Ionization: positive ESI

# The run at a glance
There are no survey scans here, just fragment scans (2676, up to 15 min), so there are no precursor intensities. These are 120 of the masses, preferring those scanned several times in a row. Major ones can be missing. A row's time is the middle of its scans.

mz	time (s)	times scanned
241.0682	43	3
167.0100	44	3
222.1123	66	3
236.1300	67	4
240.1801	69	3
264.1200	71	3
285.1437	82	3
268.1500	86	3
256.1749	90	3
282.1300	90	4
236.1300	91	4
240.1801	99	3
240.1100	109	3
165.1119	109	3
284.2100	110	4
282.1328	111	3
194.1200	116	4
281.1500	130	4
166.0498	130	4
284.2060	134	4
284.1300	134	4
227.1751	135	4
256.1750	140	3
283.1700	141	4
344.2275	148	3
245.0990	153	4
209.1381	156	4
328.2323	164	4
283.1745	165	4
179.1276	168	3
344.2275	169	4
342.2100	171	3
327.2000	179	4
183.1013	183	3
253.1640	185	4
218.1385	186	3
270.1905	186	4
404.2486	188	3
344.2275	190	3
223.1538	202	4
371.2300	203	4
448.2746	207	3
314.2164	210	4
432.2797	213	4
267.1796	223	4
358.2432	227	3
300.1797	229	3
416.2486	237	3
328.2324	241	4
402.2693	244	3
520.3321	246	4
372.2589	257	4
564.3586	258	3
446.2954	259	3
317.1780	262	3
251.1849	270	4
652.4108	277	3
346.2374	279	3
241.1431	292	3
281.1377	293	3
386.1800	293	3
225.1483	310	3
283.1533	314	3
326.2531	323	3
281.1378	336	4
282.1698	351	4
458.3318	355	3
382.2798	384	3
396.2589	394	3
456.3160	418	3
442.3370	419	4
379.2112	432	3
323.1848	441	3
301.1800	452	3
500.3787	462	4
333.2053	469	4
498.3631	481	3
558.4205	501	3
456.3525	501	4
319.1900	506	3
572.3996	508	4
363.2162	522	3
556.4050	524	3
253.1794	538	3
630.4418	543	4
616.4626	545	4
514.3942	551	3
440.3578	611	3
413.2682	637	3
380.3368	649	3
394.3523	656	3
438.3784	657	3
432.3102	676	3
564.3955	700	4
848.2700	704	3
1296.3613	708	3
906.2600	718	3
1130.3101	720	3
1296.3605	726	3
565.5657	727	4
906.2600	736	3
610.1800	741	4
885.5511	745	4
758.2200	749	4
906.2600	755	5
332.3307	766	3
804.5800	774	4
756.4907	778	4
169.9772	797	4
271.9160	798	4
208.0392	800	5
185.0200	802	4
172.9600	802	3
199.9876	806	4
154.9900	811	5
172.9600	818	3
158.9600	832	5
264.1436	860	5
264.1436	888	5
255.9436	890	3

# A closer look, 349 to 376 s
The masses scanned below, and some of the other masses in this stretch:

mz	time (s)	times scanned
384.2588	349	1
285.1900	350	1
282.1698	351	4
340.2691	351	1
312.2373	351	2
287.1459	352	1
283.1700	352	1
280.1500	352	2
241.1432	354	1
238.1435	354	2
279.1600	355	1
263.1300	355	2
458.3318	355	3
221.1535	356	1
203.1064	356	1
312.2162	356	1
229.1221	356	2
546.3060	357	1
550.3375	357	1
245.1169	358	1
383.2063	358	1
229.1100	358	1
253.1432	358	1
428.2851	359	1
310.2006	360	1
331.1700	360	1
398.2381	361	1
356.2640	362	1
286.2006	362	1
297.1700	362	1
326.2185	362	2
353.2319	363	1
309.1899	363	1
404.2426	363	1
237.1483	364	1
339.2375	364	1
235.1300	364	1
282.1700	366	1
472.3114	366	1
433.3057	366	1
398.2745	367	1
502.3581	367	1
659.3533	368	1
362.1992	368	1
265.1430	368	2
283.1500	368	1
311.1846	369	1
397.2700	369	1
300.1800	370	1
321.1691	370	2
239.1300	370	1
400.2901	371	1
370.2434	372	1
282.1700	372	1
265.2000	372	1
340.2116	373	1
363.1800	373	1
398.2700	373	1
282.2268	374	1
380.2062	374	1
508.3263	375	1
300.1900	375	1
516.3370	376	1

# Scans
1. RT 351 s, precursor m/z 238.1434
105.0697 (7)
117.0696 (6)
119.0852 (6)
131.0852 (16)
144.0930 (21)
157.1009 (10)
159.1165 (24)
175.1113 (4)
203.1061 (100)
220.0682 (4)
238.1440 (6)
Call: Ion C13H20NO3+, likely [M+NH4]+ of C13H16O3; structure open. Confidence 0.98.
Peak formulas, by exact mass: 238.1440: C13H20NO3+ (precursor); 203.1061: C13H15O2+; 175.1113: C12H15O+; 157.1009: C12H13+; 144.0930: C11H12+•; 131.0852: C10H11+; 119.0852: C9H11+; 117.0696: C9H9+; 105.0697: C8H9+

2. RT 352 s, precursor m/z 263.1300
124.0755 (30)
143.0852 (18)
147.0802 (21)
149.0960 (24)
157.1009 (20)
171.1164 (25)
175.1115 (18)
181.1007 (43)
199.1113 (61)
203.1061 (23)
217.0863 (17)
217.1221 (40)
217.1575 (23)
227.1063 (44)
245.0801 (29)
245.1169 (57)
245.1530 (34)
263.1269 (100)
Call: Tentative composition C15H19O4+. Confidence 0.80.
Peak formulas, by exact mass: 263.1269: C15H19O4+ (precursor); 245.1169: C15H17O3+; 227.1063: C15H15O2+; 217.1221: C14H17O2+; 217.0863: C13H13O3+; 203.1061: C13H15O2+; 199.1113: C14H15O+; 181.1007: C14H13+; 175.1115: C12H15O+; 171.1164: C13H15+; 157.1009: C12H13+; 149.0960: C10H13O+; 147.0802: C10H11O+; 143.0852: C11H11+

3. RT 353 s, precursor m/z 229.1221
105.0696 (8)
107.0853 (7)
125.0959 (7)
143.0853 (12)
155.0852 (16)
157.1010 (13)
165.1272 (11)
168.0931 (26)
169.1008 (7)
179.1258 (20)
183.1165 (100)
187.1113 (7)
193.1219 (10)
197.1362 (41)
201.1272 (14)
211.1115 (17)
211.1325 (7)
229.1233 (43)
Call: Ion formula C15H17O2+; adduct and structure open. Confidence 1.00.
Peak formulas, by exact mass: 229.1233: C15H17O2+ (precursor); 211.1115: C15H15O+; 201.1272: C14H17O+; 187.1113: C13H15O+; 183.1165: C14H15+; 169.1008: C13H13+; 168.0931: C13H12+•; 157.1010: C12H13+; 155.0852: C12H11+; 143.0853: C11H11+; 125.0959: C8H13O+; 107.0853: C8H11+; 105.0696: C8H9+

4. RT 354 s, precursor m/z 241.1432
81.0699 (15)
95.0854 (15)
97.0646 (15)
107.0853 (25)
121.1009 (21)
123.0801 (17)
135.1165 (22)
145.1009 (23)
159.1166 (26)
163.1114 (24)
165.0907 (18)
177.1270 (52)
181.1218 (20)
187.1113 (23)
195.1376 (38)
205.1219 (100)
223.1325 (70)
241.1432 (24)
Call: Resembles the [M+H]+ spectrum of 3-Butylidene-6,7-dihydroxy-4,5,6,7-tetrahydro-2-benzofuran-1(3H)-one (CCC=Cc1oc(O)c2c1CCC(O)C2O, m/z 225.1121); the precursor differs by +CH4. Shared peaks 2, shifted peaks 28. Formula C13H20O4, [M+H]+. The scaffold is a hypothesis.
Peak formulas, by exact mass: 241.1432: C13H21O4+ (precursor); 223.1325: C13H19O3+; 205.1219: C13H17O2+; 195.1376: C12H19O2+; 181.1218: C11H17O2+; 177.1270: C12H17O+; 165.0907: C10H13O2+; 163.1114: C11H15O+; 135.1165: C10H15+; 123.0801: C8H11O+; 107.0853: C8H11+; 95.0854: C7H11+; 81.0699: C6H9+

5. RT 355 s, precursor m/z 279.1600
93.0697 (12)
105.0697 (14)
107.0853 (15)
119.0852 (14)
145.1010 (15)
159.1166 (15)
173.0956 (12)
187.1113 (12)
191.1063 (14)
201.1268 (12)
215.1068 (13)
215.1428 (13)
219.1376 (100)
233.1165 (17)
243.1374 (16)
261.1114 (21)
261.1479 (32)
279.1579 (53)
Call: Mass differences fit CH2O2 + H2O to 215.1428. Low-mass fragments fit 119.0852 C9H11+, 107.0853 C8H11+, 105.0697 C8H9+, 93.0697 C7H9+. No confident formula. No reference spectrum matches.

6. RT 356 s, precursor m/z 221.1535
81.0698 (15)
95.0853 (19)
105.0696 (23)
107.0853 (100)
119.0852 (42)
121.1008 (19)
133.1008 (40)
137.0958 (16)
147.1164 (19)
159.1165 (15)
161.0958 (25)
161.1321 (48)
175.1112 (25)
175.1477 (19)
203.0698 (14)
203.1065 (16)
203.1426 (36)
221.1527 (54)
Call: Ion formula C14H21O2+; adduct and structure open. Confidence 1.00.
Peak formulas, by exact mass: 221.1527: C14H21O2+ (precursor); 203.1426: C14H19O+; 175.1477: C13H19+; 175.1112: C12H15O+; 161.1321: C12H17+; 161.0958: C11H13O+; 147.1164: C11H15+; 137.0958: C9H13O+; 119.0852: C9H11+; 107.0853: C8H11+; 105.0696: C8H9+; 95.0853: C7H11+; 81.0698: C6H9+

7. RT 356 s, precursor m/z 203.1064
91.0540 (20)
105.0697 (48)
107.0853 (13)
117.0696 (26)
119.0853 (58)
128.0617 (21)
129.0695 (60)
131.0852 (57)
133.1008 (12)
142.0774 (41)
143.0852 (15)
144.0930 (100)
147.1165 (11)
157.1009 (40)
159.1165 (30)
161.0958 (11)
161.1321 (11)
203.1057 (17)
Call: Appears at about the same time as scan 1, and the two masses fit one molecule, C13H16O3, as [M+NH4]+ there and [M+H-H2O]+ here. The ion is then C13H15O2+.
Peak formulas, by exact mass: 203.1057: C13H15O2+ (precursor); 161.0958: C11H13O+; 157.1009: C12H13+; 147.1165: C11H15+; 144.0930: C11H12+•; 143.0852: C11H11+; 142.0774: C11H10+•; 131.0852: C10H11+; 129.0695: C10H9+; 128.0617: C10H8+•; 119.0853: C9H11+; 117.0696: C9H9+; 107.0853: C8H11+; 105.0697: C8H9+; 91.0540: C7H7+

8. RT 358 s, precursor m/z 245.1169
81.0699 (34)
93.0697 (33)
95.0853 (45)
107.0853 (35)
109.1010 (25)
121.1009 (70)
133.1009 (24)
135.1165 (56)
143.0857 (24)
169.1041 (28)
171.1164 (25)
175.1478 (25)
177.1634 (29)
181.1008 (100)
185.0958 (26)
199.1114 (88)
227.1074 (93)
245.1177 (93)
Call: Ion formula C15H17O3+; adduct and structure open. Confidence 1.00.
Peak formulas, by exact mass: 245.1177: C15H17O3+ (precursor); 199.1114: C14H15O+; 185.0958: C13H13O+; 181.1008: C14H13+; 171.1164: C13H15+; 143.0857: C11H11+; 109.1010: C8H13+; 107.0853: C8H11+; 95.0853: C7H11+; 93.0697: C7H9+; 81.0699: C6H9+

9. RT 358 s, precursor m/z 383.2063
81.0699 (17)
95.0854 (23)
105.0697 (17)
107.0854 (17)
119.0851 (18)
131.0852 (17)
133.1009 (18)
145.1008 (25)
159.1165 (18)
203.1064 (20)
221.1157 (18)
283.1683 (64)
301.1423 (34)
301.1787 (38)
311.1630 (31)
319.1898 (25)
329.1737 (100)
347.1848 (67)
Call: Ion formula C20H31O7+; adduct and structure open. Confidence 0.98.
Peak formulas, by exact mass: 347.1848: C20H27O5+; 329.1737: C20H25O4+; 319.1898: C19H27O4+; 311.1630: C20H23O3+; 301.1787: C19H25O3+; 301.1423: C18H21O4+; 283.1683: C19H23O2+; 203.1064: C13H15O2+; 131.0852: C10H11+; 119.0851: C9H11+; 107.0854: C8H11+; 105.0697: C8H9+; 95.0854: C7H11+; 81.0699: C6H9+

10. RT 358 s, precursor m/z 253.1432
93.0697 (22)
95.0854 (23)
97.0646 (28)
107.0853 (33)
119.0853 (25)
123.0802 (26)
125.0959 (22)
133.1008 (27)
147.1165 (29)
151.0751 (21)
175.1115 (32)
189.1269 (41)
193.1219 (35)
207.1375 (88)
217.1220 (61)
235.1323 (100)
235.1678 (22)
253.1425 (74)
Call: Ion formula C14H21O4+; adduct and structure open. Confidence 1.00.
Peak formulas, by exact mass: 253.1425: C14H21O4+ (precursor); 235.1323: C14H19O3+; 217.1220: C14H17O2+; 207.1375: C13H19O2+; 193.1219: C12H17O2+; 189.1269: C13H17O+; 175.1115: C12H15O+; 151.0751: C9H11O2+; 147.1165: C11H15+; 125.0959: C8H13O+; 123.0802: C8H11O+; 119.0853: C9H11+; 107.0853: C8H11+; 97.0646: C6H9O+; 95.0854: C7H11+; 93.0697: C7H9+

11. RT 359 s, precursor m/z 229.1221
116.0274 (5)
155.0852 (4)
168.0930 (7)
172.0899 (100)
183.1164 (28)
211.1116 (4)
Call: Ion formula C15H17O2+; adduct and structure open.

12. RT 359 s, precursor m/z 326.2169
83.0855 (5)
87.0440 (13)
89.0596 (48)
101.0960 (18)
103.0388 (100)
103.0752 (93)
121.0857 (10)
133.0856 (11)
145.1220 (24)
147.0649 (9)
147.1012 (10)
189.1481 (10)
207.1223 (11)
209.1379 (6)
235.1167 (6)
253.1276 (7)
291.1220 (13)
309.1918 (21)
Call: Ion C14H32NO7+, likely [M+NH4]+ of C14H28O7; structure open. Confidence 0.99.
Structure candidates for C14H28O7 [M+NH4]+, most likely first: 46% 2-[2-[2-[2-(2-butoxyethoxy)ethoxy]ethoxy]ethoxy]acetic acid, CCCCOCCOCCOCCOCCOCC(=O)O; 54% something else
Peak formulas, by exact mass: 253.1276: C10H21O7+; 209.1379: C9H21O5+; 207.1223: C9H19O5+; 189.1481: C10H21O3+; 147.1012: C7H15O3+; 147.0649: C6H11O4+; 145.1220: C8H17O2+; 103.0752: C5H11O2+; 103.0388: C4H7O3+; 101.0960: C6H13O+; 89.0596: C4H9O2+; 87.0440: C4H7O2+; 83.0855: C6H11+

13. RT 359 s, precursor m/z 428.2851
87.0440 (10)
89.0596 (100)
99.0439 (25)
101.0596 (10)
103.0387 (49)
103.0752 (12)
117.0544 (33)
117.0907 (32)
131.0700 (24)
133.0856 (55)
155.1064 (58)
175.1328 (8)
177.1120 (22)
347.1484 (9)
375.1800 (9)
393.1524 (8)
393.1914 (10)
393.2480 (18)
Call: Ion C19H42NO9+, likely [M+NH4]+ of C19H38O9; structure open. Confidence 0.95.
Peak formulas, by exact mass: 393.2480: C19H37O8+; 177.1120: C8H17O4+; 175.1328: C9H19O3+; 155.1064: C9H15O2+; 131.0700: C6H11O3+; 117.0907: C6H13O2+; 117.0544: C5H9O3+; 103.0752: C5H11O2+; 103.0387: C4H7O3+; 101.0596: C5H9O2+; 99.0439: C5H7O2+; 89.0596: C4H9O2+; 87.0440: C4H7O2+

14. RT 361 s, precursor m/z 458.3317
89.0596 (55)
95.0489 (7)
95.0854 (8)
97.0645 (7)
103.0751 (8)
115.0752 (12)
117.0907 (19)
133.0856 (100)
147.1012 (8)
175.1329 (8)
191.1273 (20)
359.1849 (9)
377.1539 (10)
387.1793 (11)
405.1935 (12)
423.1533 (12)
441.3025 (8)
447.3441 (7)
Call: Ion C21H48NO9+, likely [M+NH4]+ of C21H44O9; structure open. Confidence 0.96.
Structure candidates for C21H44O9 [M+NH4]+, most likely first: 4% CC(CO)OCC(C)OCC(C)OCC(C)OCC(C)OCCOCCOCCO (in silico); 3% CC(CO)OCC(C)OCC(C)OCC(C)OCC(C)OCC(C)OCC(O)CO; 3% OCCCOCCCOCCCOCCCOCCCOCCCOCC(O)CO (in silico); 90% something else
Peak formulas, by exact mass: 191.1273: C9H19O4+; 175.1329: C9H19O3+; 147.1012: C7H15O3+; 117.0907: C6H13O2+; 115.0752: C6H11O2+; 103.0751: C5H11O2+; 97.0645: C6H9O+; 95.0854: C7H11+; 95.0489: C6H7O+; 89.0596: C4H9O2+

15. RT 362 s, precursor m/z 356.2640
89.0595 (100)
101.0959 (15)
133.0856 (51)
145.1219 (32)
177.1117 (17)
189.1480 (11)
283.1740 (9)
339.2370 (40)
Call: [M+NH4]+ of C16H34O7, probably CCCCOCCOCCOCCOCCOCCOCCO. Confidence 0.70. Class: Organooxygen compounds.
Structure candidates for C16H34O7 [M+NH4]+, most likely first: 70% CCCCOCCOCCOCCOCCOCCOCCO; 3% CC(C)COCCOCCOCCOCCOCCOCCO; 27% something else
Peak formulas, by exact mass: 339.2370: C16H35O7+; 283.1740: C12H27O7+ (piece *OCCOCCOCCOCCOCCOCCO); 189.1480: C10H21O3+ (piece *CCOCCOCCOCCCC); 177.1117: C8H17O4+ (piece *CCOCCOCCOCCO); 145.1219: C8H17O2+ (piece *CCOCCOCCCC); 101.0959: C6H13O+ (piece *CCOCCCC); 89.0595: C4H9O2+ (piece *CCOCCO)

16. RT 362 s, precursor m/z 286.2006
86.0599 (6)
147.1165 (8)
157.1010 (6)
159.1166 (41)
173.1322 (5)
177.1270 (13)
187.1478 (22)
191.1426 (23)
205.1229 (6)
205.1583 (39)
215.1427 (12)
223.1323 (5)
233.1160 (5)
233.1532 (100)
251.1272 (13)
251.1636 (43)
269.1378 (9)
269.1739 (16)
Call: Ion formula C15H28NO4+; adduct and structure open. Confidence 1.00. Class: Prenol lipids.
Peak formulas, by exact mass: 269.1739: C15H25O4+; 251.1636: C15H23O3+; 233.1532: C15H21O2+; 223.1323: C13H19O3+; 215.1427: C15H19O+; 205.1583: C14H21O+; 191.1426: C13H19O+; 187.1478: C14H19+; 177.1270: C12H17O+; 173.1322: C13H17+; 157.1010: C12H13+; 147.1165: C11H15+

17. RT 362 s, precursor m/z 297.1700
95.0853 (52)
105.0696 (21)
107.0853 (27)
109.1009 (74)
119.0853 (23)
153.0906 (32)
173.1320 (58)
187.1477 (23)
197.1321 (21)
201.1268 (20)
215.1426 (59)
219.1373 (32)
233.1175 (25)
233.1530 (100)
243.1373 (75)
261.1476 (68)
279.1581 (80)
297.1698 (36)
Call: Ion formula C16H25O5+; adduct and structure open. Confidence 0.93.
Peak formulas, by exact mass: 297.1698: C16H25O5+ (precursor); 279.1581: C16H23O4+; 261.1476: C16H21O3+; 243.1373: C16H19O2+; 233.1530: C15H21O2+; 233.1175: C14H17O3+; 219.1373: C14H19O2+; 215.1426: C15H19O+; 201.1268: C14H17O+; 197.1321: C15H17+; 187.1477: C14H19+; 173.1320: C13H17+; 153.0906: C9H13O2+; 119.0853: C9H11+; 109.1009: C8H13+; 107.0853: C8H11+; 105.0696: C8H9+; 95.0853: C7H11+

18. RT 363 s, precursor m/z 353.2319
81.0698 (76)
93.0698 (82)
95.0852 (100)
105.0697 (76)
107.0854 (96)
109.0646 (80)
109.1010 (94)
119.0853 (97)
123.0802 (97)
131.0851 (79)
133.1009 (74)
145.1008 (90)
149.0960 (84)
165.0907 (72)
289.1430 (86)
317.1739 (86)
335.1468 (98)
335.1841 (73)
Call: Ion C20H33O5+, likely [M+H]+ of C20H32O5; structure open. Confidence 0.98.
Peak formulas, by exact mass: 165.0907: C10H13O2+; 149.0960: C10H13O+; 131.0851: C10H11+; 123.0802: C8H11O+; 119.0853: C9H11+; 109.1010: C8H13+; 109.0646: C7H9O+; 107.0854: C8H11+; 105.0697: C8H9+; 95.0852: C7H11+; 93.0698: C7H9+; 81.0698: C6H9+

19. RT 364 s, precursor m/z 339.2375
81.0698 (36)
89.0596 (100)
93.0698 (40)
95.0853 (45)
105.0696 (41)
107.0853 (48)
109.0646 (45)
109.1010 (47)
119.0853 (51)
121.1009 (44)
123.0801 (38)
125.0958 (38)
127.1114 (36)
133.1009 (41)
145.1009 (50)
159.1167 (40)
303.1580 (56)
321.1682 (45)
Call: Comes out with scan 15, and the two masses fit one molecule, C16H34O7, as [M+NH4]+ there and [M+H]+ here. So this ion is probably C16H35O7+.
Structure candidates for C16H34O7 [M+H]+, most likely first: 20% CCCCOCCOCCOCCOCCOCCOCCO; 80% something else
Peak formulas, by exact mass: 127.1114: C8H15O+; 125.0958: C8H13O+; 123.0801: C8H11O+; 119.0853: C9H11+; 109.1010: C8H13+; 109.0646: C7H9O+; 107.0853: C8H11+; 105.0696: C8H9+; 95.0853: C7H11+; 93.0698: C7H9+; 89.0596: C4H9O2+; 81.0698: C6H9+

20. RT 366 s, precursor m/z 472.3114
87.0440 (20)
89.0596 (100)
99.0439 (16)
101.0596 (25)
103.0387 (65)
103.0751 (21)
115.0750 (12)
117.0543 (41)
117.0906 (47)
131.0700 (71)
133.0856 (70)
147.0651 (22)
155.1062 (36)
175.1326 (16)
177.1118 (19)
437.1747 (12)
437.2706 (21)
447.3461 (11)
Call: Ion C21H46NO10+, likely [M+NH4]+ of C21H42O10; structure open. Confidence 0.97.
Structure candidates for C21H42O10 [M+NH4]+, most likely first: 28% C=CCOCCOCCOCCOCCOCCOCCOCCOCCOCCO; 6% CCCCOC(=O)CCOCCOCCOCCOCCOCCOCCOCCO; 66% something else
Peak formulas, by exact mass: 177.1118: C8H17O4+; 175.1326: C9H19O3+; 155.1062: C9H15O2+; 147.0651: C6H11O4+; 131.0700: C6H11O3+; 117.0906: C6H13O2+; 117.0543: C5H9O3+; 115.0750: C6H11O2+; 103.0751: C5H11O2+; 103.0387: C4H7O3+; 101.0596: C5H9O2+; 99.0439: C5H7O2+; 89.0596: C4H9O2+; 87.0440: C4H7O2+

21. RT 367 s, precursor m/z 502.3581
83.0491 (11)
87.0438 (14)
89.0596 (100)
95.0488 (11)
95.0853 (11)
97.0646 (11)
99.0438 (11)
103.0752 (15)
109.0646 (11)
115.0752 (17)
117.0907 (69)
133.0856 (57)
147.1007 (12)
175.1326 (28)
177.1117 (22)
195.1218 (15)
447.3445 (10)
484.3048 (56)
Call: Ion C23H52NO10+, likely [M+NH4]+ of C23H48O10; structure open. Confidence 0.97. Class: Organooxygen compounds.
Structure candidates for C23H48O10 [M+NH4]+, most likely first: 13% CC(CO)OCC(C)OCC(C)OCC(C)OCC(C)OCCOCCOCCOCCO (in silico); 87% something else
Peak formulas, by exact mass: 195.1218: C8H19O5+; 177.1117: C8H17O4+; 175.1326: C9H19O3+; 147.1007: C7H15O3+; 117.0907: C6H13O2+; 115.0752: C6H11O2+; 109.0646: C7H9O+; 103.0752: C5H11O2+; 99.0438: C5H7O2+; 97.0646: C6H9O+; 95.0853: C7H11+; 95.0488: C6H7O+; 89.0596: C4H9O2+; 87.0438: C4H7O2+; 83.0491: C5H7O+

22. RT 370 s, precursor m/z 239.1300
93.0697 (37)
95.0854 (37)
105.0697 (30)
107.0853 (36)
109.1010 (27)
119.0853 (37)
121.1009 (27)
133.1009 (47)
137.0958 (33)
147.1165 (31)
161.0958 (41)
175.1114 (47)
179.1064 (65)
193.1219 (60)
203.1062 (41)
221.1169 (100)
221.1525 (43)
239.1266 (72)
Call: Ion formula C13H19O4+; adduct and structure open. Confidence 0.91.
Peak formulas, by exact mass: 239.1266: C13H19O4+ (precursor); 221.1169: C13H17O3+; 203.1062: C13H15O2+; 193.1219: C12H17O2+; 179.1064: C11H15O2+; 175.1114: C12H15O+; 161.0958: C11H13O+; 147.1165: C11H15+; 137.0958: C9H13O+; 119.0853: C9H11+; 109.1010: C8H13+; 107.0853: C8H11+; 105.0697: C8H9+; 95.0854: C7H11+; 93.0697: C7H9+

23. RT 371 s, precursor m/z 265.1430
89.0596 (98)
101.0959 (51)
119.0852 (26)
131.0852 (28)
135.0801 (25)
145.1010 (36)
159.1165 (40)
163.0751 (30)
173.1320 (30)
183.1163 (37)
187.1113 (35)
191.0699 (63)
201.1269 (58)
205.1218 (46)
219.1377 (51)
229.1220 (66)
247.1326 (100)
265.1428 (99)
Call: Ion formula C15H21O4+; adduct and structure open. Confidence 1.00.
Peak formulas, by exact mass: 265.1428: C15H21O4+ (precursor); 247.1326: C15H19O3+; 229.1220: C15H17O2+; 219.1377: C14H19O2+; 205.1218: C13H17O2+; 201.1269: C14H17O+; 191.0699: C11H11O3+; 187.1113: C13H15O+; 183.1163: C14H15+; 173.1320: C13H17+; 163.0751: C10H11O2+; 135.0801: C9H11O+; 131.0852: C10H11+; 119.0852: C9H11+; 101.0959: C6H13O+

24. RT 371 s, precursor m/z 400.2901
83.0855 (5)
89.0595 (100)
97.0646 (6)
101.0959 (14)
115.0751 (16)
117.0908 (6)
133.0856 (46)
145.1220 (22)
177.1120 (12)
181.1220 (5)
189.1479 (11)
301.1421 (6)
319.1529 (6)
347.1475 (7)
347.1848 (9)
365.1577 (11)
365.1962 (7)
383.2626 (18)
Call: Ion C18H42NO8+, likely [M+NH4]+ of C18H38O8; structure open. Confidence 0.99. Class: Organooxygen compounds.
Structure candidates for C18H38O8 [M+NH4]+, most likely first: 37% CCCCOCCOCCOCCOCCOCCOCCOCCO; 4% CC(C)COCCOCCOCCOCCOCCOCCOCCO; 59% something else
Peak formulas, by exact mass: 383.2626: C18H39O8+; 189.1479: C10H21O3+; 181.1220: C11H17O2+; 177.1120: C8H17O4+; 145.1220: C8H17O2+; 117.0908: C6H13O2+; 115.0751: C6H11O2+; 101.0959: C6H13O+; 97.0646: C6H9O+; 89.0595: C4H9O2+; 83.0855: C6H11+

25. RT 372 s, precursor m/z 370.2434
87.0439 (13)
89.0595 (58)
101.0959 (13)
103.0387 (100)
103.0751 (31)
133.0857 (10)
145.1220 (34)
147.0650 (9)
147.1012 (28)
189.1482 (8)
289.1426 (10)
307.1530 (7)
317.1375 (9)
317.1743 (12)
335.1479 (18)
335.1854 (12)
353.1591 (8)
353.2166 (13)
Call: Ion C16H36NO8+, likely [M+NH4]+ of C16H32O8; structure open. Confidence 0.95.
Structure candidates for C16H32O8 [M+NH4]+, most likely first: 43% CCCCOCCOCCOCCOCCOCCOCC(=O)O; 57% something else
Peak formulas, by exact mass: 353.2166: C16H33O8+; 189.1482: C10H21O3+; 147.1012: C7H15O3+; 147.0650: C6H11O4+; 145.1220: C8H17O2+; 103.0751: C5H11O2+; 103.0387: C4H7O3+; 101.0959: C6H13O+; 89.0595: C4H9O2+; 87.0439: C4H7O2+

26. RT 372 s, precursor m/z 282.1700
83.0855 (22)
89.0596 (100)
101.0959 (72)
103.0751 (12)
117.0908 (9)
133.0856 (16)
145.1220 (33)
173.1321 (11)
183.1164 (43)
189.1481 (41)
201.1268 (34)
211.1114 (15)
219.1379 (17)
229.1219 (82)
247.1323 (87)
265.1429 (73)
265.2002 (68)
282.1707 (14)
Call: Ion formula C15H24NO4+; adduct and structure open. Confidence 1.00. Class: Prenol lipids.
Peak formulas, by exact mass: 282.1707: C15H24NO4+ (precursor); 265.1429: C15H21O4+; 247.1323: C15H19O3+; 229.1219: C15H17O2+; 219.1379: C14H19O2+; 211.1114: C15H15O+; 201.1268: C14H17O+; 189.1481: C10H21O3+; 183.1164: C14H15+; 173.1321: C13H17+; 145.1220: C8H17O2+; 117.0908: C6H13O2+; 103.0751: C5H11O2+; 101.0959: C6H13O+; 83.0855: C6H11+

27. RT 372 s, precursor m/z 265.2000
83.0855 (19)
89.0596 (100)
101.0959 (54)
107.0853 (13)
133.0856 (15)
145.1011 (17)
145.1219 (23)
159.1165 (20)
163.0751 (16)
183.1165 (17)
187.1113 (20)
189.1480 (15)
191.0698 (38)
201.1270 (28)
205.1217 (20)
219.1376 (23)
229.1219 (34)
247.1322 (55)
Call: Ion C13H29O5+, likely [M+H]+ of C13H28O5; structure open. Confidence 0.97. Class: Organooxygen compounds.
Peak formulas, by exact mass: 189.1480: C10H21O3+; 145.1219: C8H17O2+; 107.0853: C8H11+; 101.0959: C6H13O+; 89.0596: C4H9O2+; 83.0855: C6H11+

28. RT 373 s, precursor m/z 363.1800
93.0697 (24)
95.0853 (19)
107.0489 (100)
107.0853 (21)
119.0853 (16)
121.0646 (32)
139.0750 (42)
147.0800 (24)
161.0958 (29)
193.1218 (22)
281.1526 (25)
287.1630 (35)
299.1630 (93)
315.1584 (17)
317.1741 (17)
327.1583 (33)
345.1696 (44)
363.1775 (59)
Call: Ion formula C20H27O6+; adduct and structure open. Confidence 1.00.
Peak formulas, by exact mass: 363.1775: C20H27O6+ (precursor); 345.1696: C20H25O5+; 327.1583: C20H23O4+; 317.1741: C19H25O4+; 315.1584: C19H23O4+; 299.1630: C19H23O3+; 287.1630: C18H23O3+; 281.1526: C19H21O2+; 193.1218: C12H17O2+; 161.0958: C11H13O+; 147.0800: C10H11O+; 139.0750: C8H11O2+; 121.0646: C8H9O+; 119.0853: C9H11+; 107.0853: C8H11+; 107.0489: C7H7O+; 95.0853: C7H11+; 93.0697: C7H9+

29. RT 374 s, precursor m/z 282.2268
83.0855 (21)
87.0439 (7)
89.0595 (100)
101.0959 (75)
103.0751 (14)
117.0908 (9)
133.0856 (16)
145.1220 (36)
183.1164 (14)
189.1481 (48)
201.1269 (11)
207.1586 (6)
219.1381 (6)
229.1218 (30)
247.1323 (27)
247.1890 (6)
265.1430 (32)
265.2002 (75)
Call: Comes out with scan 27, and the two masses fit one molecule, C13H28O5, as [M+H]+ there and [M+NH4]+ here. The ion is then C13H32NO5+.
Structure candidates for C13H28O5 [M+NH4]+, most likely first: 18% 1-[2-[2-(2-butoxyethoxy)ethoxy]ethoxy]propan-2-ol, CCCCOCCOCCOCCOCC(C)O; 5% 3-[2-[2-(2-butoxyethoxy)ethoxy]ethoxy]propan-1-ol, CCCCOCCOCCOCCOCCCO (in silico); 77% something else
Peak formulas, by exact mass: 265.2002: C13H29O5+; 247.1890: C13H27O4+; 207.1586: C10H23O4+; 189.1481: C10H21O3+; 145.1220: C8H17O2+; 117.0908: C6H13O2+; 103.0751: C5H11O2+; 101.0959: C6H13O+; 89.0595: C4H9O2+; 87.0439: C4H7O2+; 83.0855: C6H11+

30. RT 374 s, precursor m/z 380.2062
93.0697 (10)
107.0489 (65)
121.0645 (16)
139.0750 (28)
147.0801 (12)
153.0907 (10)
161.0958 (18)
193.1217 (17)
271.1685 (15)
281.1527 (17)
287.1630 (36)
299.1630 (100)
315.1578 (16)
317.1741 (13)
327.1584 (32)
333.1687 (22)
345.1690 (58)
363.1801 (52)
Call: Ion C20H30NO6+, likely [M+NH4]+ of C20H26O6; structure open. Confidence 0.99. Class: Prenol lipids.
Peak formulas, by exact mass: 363.1801: C20H27O6+; 345.1690: C20H25O5+; 333.1687: C19H25O5+; 327.1584: C20H23O4+; 317.1741: C19H25O4+; 315.1578: C19H23O4+; 299.1630: C19H23O3+; 287.1630: C18H23O3+; 281.1527: C19H21O2+; 271.1685: C18H23O2+; 193.1217: C12H17O2+; 161.0958: C11H13O+; 153.0907: C9H13O2+; 147.0801: C10H11O+; 139.0750: C8H11O2+; 121.0645: C8H9O+; 107.0489: C7H7O+; 93.0697: C7H9+

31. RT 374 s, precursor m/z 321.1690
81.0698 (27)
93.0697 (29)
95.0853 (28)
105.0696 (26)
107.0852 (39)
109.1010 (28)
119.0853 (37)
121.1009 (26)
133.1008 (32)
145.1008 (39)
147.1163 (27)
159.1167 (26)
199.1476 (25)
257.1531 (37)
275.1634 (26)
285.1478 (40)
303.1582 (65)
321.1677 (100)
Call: Ion formula C18H25O5+; adduct and structure open. Confidence 0.99.
Peak formulas, by exact mass: 321.1677: C18H25O5+ (precursor); 303.1582: C18H23O4+; 285.1478: C18H21O3+; 275.1634: C17H23O3+; 257.1531: C17H21O2+; 199.1476: C15H19+; 147.1163: C11H15+; 119.0853: C9H11+; 109.1010: C8H13+; 107.0852: C8H11+; 105.0696: C8H9+; 95.0853: C7H11+; 93.0697: C7H9+; 81.0698: C6H9+

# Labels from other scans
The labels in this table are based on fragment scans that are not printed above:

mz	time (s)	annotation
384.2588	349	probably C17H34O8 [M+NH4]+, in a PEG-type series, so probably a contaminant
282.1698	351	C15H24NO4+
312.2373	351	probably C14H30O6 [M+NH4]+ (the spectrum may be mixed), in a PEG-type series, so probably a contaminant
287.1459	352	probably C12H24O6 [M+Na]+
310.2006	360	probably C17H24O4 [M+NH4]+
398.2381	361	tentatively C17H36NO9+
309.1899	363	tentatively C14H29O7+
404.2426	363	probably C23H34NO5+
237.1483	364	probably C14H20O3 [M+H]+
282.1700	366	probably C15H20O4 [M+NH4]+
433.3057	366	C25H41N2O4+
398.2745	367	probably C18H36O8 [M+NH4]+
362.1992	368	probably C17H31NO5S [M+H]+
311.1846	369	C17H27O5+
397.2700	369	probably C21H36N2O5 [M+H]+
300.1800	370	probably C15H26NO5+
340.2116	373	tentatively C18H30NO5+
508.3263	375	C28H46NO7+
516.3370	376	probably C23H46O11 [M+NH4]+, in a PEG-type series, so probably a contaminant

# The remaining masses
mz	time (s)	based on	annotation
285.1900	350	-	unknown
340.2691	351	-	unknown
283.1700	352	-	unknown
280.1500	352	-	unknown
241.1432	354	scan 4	probably C13H20O4 [M+H]+
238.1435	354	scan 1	probably C13H16O3 [M+NH4]+
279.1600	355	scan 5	unknown
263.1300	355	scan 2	tentatively C15H19O4+
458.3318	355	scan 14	probably C21H44O9 [M+NH4]+, in a PEG-type series, so probably a contaminant
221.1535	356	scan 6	C14H21O2+
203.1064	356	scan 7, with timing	probably [M+H-H2O]+ of the molecule that gives 238.1435 (C13H16O3)
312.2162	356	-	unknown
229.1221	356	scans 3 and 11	C15H17O2+
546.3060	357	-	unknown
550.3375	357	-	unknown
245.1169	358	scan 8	C15H17O3+
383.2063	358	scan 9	C20H31O7+
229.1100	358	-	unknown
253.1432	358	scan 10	C14H21O4+
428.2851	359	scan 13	probably C19H38O9 [M+NH4]+, in a PEG-type series, so probably a contaminant
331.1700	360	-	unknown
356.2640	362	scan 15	likely CCCCOCCOCCOCCOCCOCCOCCO, C16H34O7 [M+NH4]+, usually a lab contaminant
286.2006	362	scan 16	C15H28NO4+
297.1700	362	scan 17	C16H25O5+
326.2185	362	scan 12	probably C14H28O7 [M+NH4]+
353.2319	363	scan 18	probably C20H32O5 [M+H]+
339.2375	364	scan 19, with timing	probably [M+H]+ of the molecule that gives 356.2640 (likely CCCCOCCOCCOCCOCCOCCOCCO), usually a lab contaminant
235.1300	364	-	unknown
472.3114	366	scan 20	probably C21H42O10 [M+NH4]+, in a PEG-type series, so probably a contaminant
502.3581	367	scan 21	probably C23H48O10 [M+NH4]+, in a PEG-type series, so probably a contaminant
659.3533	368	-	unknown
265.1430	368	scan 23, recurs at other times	C15H21O4+ (perhaps background, or a peak's tail)
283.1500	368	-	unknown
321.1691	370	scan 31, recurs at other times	C18H25O5+ (perhaps background, or a peak's tail)
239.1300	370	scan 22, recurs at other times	C13H19O4+ (perhaps background, or a peak's tail)
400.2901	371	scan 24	probably C18H38O8 [M+NH4]+, in a PEG-type series, so probably a contaminant
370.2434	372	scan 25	probably C16H32O8 [M+NH4]+
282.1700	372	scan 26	C15H24NO4+
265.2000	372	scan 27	probably C13H28O5 [M+H]+
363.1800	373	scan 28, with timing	probably [M+H]+ of the molecule that gives 380.2062 (C20H26O6)
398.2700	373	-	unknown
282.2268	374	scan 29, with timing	probably [M+NH4]+ of the molecule that gives 265.2000 (C13H28O5)
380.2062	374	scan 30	probably C20H26O6 [M+NH4]+
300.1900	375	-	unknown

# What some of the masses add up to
- At 354 s, 2 masses probably come from one molecule, C13H16O3: 238.1435 [M+NH4]+ and 203.1064 [M+H-H2O]+.
- At 362 s, 2 masses probably come from one molecule, likely CCCCOCCOCCOCCOCCOCCOCCO (C16H34O7), usually a lab contaminant: 356.2640 [M+NH4]+ and 339.2375 [M+H]+.
- At 372 s, 2 masses probably come from one molecule, C13H28O5: 265.2000 [M+H]+ and 282.2268 [M+NH4]+.
- At 374 s, 2 masses probably come from one molecule, C20H26O6: 380.2062 [M+NH4]+ and 363.1800 [M+H]+.